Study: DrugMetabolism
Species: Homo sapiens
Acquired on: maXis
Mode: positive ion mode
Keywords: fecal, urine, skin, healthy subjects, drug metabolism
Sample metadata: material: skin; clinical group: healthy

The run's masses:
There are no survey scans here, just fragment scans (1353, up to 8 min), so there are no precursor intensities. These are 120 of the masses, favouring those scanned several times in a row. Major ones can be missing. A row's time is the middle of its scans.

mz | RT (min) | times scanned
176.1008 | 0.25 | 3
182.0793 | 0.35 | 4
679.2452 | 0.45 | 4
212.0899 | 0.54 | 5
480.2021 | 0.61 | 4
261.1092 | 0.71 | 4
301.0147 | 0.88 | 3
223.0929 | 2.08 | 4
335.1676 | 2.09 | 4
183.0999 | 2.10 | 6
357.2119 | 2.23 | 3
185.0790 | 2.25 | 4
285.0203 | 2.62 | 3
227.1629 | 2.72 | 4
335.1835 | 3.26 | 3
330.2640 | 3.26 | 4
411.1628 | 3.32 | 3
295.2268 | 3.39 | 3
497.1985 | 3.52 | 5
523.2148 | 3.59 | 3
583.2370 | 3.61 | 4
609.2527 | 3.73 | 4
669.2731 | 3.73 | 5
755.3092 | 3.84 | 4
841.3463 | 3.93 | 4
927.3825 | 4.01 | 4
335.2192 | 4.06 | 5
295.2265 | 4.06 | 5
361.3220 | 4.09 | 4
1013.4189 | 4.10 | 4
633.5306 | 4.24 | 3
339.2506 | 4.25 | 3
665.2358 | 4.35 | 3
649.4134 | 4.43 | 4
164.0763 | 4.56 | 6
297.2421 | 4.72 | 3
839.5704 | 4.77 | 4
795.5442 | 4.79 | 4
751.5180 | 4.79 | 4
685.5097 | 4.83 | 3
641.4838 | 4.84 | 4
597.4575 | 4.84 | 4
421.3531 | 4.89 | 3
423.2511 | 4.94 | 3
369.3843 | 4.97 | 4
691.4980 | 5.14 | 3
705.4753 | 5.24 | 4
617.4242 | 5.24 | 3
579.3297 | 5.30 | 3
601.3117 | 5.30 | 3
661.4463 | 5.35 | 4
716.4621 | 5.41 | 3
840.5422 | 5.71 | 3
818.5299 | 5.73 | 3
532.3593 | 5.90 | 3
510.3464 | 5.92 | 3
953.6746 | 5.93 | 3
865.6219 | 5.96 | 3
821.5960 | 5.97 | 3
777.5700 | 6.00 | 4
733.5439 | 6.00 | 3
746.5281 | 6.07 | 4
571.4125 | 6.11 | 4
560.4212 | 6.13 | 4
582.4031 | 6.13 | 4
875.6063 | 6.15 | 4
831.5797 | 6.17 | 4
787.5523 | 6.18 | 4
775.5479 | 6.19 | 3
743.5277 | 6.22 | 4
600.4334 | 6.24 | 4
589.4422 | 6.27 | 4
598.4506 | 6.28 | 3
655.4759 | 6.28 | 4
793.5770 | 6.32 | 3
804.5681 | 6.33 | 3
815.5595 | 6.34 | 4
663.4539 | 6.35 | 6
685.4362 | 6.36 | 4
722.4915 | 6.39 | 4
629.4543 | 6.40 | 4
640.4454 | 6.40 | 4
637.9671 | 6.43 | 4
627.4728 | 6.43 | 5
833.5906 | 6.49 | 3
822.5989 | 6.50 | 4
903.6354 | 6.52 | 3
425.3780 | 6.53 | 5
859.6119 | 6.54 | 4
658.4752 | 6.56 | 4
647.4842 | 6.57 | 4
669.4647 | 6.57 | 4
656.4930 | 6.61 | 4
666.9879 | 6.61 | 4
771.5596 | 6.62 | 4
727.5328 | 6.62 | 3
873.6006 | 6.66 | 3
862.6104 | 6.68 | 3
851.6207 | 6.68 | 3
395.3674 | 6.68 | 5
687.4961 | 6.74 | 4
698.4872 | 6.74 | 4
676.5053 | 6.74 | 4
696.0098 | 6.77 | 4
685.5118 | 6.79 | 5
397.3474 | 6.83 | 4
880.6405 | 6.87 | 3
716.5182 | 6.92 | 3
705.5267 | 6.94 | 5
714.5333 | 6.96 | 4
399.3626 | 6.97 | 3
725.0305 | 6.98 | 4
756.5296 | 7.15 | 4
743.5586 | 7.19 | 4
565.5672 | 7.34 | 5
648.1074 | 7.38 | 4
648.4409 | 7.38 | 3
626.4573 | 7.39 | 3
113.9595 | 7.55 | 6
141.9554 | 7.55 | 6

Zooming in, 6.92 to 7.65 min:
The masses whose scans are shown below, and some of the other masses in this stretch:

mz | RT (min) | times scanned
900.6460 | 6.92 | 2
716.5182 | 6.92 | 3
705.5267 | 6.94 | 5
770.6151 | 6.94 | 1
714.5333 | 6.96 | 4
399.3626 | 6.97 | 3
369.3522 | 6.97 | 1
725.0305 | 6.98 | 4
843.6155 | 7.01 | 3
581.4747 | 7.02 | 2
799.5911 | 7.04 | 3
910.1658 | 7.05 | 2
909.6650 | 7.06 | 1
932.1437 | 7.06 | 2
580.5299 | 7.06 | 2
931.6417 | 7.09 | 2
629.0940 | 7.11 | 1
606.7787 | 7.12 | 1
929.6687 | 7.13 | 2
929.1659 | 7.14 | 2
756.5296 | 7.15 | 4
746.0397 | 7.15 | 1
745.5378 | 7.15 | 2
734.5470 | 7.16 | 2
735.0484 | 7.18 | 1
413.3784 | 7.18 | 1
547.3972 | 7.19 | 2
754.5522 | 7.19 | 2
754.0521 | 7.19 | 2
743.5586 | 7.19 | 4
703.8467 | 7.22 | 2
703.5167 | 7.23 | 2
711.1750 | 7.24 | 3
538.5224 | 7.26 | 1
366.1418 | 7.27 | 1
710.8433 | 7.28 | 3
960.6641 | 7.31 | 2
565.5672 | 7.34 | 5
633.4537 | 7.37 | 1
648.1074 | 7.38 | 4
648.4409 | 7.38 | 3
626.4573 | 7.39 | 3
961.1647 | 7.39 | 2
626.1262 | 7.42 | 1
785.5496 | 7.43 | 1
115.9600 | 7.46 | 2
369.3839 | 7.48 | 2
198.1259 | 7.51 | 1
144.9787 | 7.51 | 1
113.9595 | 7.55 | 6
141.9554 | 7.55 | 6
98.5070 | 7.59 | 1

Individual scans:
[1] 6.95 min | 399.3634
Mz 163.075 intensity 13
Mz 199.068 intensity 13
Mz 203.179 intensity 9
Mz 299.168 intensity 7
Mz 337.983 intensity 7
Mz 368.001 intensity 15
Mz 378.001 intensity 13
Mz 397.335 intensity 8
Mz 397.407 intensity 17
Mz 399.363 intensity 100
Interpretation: Best ion formula, uncertain: C28H47O+. This scan alone may not settle the call.

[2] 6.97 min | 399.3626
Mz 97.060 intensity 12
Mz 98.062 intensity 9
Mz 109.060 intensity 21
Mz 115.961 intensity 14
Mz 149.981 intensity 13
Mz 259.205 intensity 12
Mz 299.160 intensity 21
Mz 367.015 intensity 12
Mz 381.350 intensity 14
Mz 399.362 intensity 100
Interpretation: Best ion formula, uncertain: C28H47O+.

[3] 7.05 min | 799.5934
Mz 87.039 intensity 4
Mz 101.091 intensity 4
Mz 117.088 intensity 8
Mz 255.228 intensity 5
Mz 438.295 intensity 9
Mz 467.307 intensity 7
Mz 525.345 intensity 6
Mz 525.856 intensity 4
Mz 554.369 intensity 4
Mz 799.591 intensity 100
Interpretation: Best ion formula, uncertain: C44H84N2O8P+. This ion alone may not settle the call.

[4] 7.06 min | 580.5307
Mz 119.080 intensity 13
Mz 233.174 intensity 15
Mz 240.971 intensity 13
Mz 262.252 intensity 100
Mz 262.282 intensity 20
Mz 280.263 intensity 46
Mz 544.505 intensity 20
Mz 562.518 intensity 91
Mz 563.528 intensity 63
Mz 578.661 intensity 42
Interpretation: Ion C36H70NO4+, likely [M+H]+ of C36H69NO4; structure open.
Peak formulas, by exact mass:
  233.174 C12H25O4+
  262.252 C18H32N+
  280.263 C18H34NO+
  544.505 C36H66NO2+
  562.518 C36H68NO3+

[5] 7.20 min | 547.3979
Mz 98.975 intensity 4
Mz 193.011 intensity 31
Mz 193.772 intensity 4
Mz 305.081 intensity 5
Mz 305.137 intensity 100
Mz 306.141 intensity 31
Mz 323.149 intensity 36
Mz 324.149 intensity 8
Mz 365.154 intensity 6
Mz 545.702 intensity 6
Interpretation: Tentatively Tris(2-ethylhexyl)trimellitate, CCCCC(CC)COC(=O)c1ccc(C(=O)OCC(CC)CCCC)c(C(=O)OCC(CC)CCCC)c1 or a related isomer (C33H54O6, [M+H]+). This scan alone may not settle the call.
Peak formulas, by exact mass:
  193.011 C9H5O5+
  305.137 C17H21O5+
  323.149 C17H23O6+
Structure candidates for C33H54O6 [M+H]+, most likely first:
  Tris(2-ethylhexyl)trimellitate, CCCCC(CC)COC(=O)c1ccc(C(=O)OCC(CC)CCCC)c(C(=O)OCC(CC)CCCC)c1, p=34%
  trioctyl benzene-1,2,4-tricarboxylate, CCCCCCCCOC(=O)c1ccc(C(=O)OCCCCCCCC)c(C(=O)OCCCCCCCC)c1, p=15%
  CCCCCC(C)COC(=O)c1ccc(C(=O)OCCC(C)CCCC)c(C(=O)OCCCCC(C)CC)c1, p=4%
  tris(2-methylheptyl) benzene-1,2,4-tricarboxylate, CCCCCC(C)COC(=O)c1ccc(C(=O)OCC(C)CCCCC)c(C(=O)OCC(C)CCCCC)c1, p=4%
  something else, p=43%

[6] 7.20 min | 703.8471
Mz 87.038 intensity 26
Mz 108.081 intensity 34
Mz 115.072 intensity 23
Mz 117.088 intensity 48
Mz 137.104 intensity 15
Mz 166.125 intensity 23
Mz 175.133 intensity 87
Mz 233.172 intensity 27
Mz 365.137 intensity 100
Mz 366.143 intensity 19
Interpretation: Fragments with one fitting formula: 108.081 C7H10N+. No formula scored well. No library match.

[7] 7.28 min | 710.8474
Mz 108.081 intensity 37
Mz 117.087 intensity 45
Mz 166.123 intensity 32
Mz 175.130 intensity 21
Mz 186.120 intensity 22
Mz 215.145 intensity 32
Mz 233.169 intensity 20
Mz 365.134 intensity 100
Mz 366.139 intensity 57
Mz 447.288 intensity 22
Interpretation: Fragments with one fitting formula: 166.123 C10H16NO+, 108.081 C7H10N+. No formula scored well. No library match.

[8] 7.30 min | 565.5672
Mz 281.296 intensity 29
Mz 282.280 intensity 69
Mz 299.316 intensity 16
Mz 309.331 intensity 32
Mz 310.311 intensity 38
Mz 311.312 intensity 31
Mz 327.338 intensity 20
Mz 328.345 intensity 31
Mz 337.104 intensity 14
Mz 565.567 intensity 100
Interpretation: Composition C36H73N2O2+; not identified further. This scan alone may not settle the call.

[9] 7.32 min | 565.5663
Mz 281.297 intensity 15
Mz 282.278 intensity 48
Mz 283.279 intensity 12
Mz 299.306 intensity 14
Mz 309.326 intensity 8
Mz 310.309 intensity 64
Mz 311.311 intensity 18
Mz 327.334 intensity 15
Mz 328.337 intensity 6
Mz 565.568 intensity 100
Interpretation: Tentatively N-[2-(hexadecanoylamino)ethyl]octadecanamide, CCCCCCCCCCCCCCCCCC(=O)NCCNC(=O)CCCCCCCCCCCCCCC or a related isomer (C36H72N2O2, [M+H]+). This scan alone may not settle the call.
Peak formulas, by exact mass:
  282.278 C18H36NO+
  299.306 C18H39N2O+
  309.326 C20H41N2+
  310.309 C20H40NO+
  327.334 C20H43N2O+
  565.568 C36H73N2O2+ (precursor)

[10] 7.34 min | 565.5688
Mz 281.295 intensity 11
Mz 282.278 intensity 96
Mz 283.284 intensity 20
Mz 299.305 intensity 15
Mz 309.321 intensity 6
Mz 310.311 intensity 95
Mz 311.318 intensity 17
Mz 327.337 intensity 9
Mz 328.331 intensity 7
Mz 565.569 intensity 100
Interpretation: Likely N-[2-(hexadecanoylamino)ethyl]octadecanamide, CCCCCCCCCCCCCCCCCC(=O)NCCNC(=O)CCCCCCCCCCCCCCC or a close isomer (C36H72N2O2, [M+H]+).
Peak formulas, by exact mass:
  281.295 C18H37N2+
  282.278 C18H36NO+
  299.305 C18H39N2O+
  310.311 C20H40NO+
  327.337 C20H43N2O+
  565.569 C36H73N2O2+ (precursor)

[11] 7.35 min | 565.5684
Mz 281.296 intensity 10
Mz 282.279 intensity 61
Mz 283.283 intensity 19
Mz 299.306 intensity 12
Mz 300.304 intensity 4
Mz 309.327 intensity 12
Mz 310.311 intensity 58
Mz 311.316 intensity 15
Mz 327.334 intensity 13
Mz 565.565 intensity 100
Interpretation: Likely N-[2-(hexadecanoylamino)ethyl]octadecanamide, CCCCCCCCCCCCCCCCCC(=O)NCCNC(=O)CCCCCCCCCCCCCCC or a close isomer (C36H72N2O2, [M+H]+).
Peak formulas, by exact mass:
  281.296 C18H37N2+
  282.279 C18H36NO+
  299.306 C18H39N2O+
  309.327 C20H41N2+
  310.311 C20H40NO+
  327.334 C20H43N2O+
  565.565 C36H73N2O2+ (precursor)

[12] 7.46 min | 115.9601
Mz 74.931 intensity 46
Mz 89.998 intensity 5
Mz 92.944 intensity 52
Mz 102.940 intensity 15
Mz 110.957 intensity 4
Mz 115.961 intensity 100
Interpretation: Likely inorganic or metal-containing ion.

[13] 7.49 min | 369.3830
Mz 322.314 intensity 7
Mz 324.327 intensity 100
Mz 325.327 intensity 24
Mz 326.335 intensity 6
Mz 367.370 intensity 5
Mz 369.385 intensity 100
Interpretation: Likely Stearamidopropyl dimethylamine, CCCCCCCCCCCCCCCCCC(=O)NCCCN(C)C or a close isomer (C23H48N2O, [M+H]+). Class: Fatty Acyls. This scan alone may not settle the call.
Peak formulas, by exact mass:
  324.327 C21H42NO+
  369.385 C23H49N2O+ (precursor)

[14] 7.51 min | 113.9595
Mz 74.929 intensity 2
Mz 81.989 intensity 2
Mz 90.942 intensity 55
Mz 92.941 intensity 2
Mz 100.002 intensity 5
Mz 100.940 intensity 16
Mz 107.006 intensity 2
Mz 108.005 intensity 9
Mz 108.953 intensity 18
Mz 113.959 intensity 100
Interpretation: Likely inorganic or metal-containing ion. This scan alone may not settle the call.

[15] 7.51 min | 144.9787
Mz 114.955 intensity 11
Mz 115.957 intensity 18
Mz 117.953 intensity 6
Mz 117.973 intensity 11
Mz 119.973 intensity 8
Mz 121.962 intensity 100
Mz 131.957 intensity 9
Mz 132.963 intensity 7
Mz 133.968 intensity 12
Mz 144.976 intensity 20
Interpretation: Likely inorganic or metal-containing ion.

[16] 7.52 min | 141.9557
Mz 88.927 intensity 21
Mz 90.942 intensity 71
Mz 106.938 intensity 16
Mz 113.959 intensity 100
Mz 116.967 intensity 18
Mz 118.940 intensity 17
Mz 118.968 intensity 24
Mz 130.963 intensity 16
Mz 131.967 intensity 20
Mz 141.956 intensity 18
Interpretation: Likely inorganic or metal-containing ion. This scan alone may not settle the call.

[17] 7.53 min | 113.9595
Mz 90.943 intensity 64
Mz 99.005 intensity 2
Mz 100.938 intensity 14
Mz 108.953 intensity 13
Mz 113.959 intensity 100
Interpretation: Likely inorganic or metal-containing ion. This scan alone may not settle the call.

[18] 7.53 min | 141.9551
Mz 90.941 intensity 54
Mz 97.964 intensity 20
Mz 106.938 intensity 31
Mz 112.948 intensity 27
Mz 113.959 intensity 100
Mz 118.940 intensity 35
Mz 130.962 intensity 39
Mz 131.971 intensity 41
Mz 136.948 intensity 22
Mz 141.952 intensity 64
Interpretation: Likely inorganic or metal-containing ion.

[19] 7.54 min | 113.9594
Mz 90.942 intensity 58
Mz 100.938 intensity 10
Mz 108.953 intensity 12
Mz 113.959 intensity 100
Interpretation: Likely inorganic or metal-containing ion.

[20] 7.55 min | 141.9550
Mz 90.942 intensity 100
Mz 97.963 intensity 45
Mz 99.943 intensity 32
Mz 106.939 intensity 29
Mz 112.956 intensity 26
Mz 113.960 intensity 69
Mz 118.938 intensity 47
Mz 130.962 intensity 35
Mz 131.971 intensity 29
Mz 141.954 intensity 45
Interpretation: Likely inorganic or metal-containing ion.

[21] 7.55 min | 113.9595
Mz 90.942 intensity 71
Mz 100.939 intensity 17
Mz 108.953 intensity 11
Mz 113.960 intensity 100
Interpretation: Likely inorganic or metal-containing ion.

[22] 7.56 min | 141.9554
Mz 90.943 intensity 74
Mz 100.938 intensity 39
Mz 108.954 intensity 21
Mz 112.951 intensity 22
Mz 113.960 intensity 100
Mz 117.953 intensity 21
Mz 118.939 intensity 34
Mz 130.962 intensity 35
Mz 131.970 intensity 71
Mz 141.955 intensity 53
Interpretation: Likely inorganic or metal-containing ion.

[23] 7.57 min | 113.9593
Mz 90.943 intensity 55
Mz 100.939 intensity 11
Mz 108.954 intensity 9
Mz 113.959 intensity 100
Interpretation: Likely inorganic or metal-containing ion.

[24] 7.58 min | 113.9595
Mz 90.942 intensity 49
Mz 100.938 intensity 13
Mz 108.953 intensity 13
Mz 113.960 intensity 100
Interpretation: Likely inorganic or metal-containing ion.

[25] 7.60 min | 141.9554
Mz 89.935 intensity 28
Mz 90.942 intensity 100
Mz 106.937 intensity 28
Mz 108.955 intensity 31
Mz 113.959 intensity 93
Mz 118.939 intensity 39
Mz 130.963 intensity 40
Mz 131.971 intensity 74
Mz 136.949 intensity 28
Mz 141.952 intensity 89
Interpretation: Likely inorganic or metal-containing ion.

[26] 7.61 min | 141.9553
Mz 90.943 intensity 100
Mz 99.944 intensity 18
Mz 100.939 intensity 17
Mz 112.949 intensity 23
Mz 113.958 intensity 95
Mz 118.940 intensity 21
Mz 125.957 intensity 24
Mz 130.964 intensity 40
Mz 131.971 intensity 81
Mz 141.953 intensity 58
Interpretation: Likely inorganic or metal-containing ion.

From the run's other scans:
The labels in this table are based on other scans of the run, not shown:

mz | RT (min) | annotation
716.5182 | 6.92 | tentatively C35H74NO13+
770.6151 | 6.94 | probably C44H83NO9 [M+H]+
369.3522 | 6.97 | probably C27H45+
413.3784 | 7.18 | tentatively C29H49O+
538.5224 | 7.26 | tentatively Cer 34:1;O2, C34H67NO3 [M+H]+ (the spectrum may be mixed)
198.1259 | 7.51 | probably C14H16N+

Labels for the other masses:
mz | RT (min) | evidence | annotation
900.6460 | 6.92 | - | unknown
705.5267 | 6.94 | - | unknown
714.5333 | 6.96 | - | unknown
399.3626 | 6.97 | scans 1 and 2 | tentatively C28H47O+
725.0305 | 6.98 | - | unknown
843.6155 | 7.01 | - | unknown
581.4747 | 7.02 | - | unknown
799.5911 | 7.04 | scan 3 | tentatively C44H84N2O8P+
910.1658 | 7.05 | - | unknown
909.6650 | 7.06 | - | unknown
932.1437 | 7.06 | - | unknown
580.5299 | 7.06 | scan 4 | probably C36H69NO4 [M+H]+
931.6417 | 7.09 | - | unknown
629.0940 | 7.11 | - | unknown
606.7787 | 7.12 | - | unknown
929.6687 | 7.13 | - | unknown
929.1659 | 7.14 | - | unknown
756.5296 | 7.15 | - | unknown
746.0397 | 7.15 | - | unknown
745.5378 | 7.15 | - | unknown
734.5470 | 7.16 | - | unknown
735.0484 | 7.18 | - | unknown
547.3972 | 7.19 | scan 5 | tentatively Tris(2-ethylhexyl)trimellitate or an isomer, C33H54O6 [M+H]+, usually a lab contaminant
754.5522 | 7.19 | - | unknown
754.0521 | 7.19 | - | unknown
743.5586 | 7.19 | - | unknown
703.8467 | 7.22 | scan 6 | unknown
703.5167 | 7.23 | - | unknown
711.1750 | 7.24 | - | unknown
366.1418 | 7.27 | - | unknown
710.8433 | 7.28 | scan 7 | unknown
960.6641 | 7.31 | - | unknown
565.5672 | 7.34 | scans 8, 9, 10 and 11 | likely N-[2-(hexadecanoylamino)ethyl]octadecanamide or an isomer, C36H72N2O2 [M+H]+, usually a lab contaminant
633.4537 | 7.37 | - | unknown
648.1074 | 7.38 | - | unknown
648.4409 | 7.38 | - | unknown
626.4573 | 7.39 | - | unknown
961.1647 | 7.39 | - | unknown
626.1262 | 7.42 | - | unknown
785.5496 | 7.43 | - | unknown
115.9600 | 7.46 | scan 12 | probably an inorganic or metal-containing ion
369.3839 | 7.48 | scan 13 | likely Stearamidopropyl dimethylamine or an isomer, C23H48N2O [M+H]+, usually a lab contaminant
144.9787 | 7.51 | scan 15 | probably an inorganic or metal-containing ion
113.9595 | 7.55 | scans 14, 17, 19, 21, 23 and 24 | probably an inorganic or metal-containing ion
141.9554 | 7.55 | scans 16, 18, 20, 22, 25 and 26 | probably an inorganic or metal-containing ion
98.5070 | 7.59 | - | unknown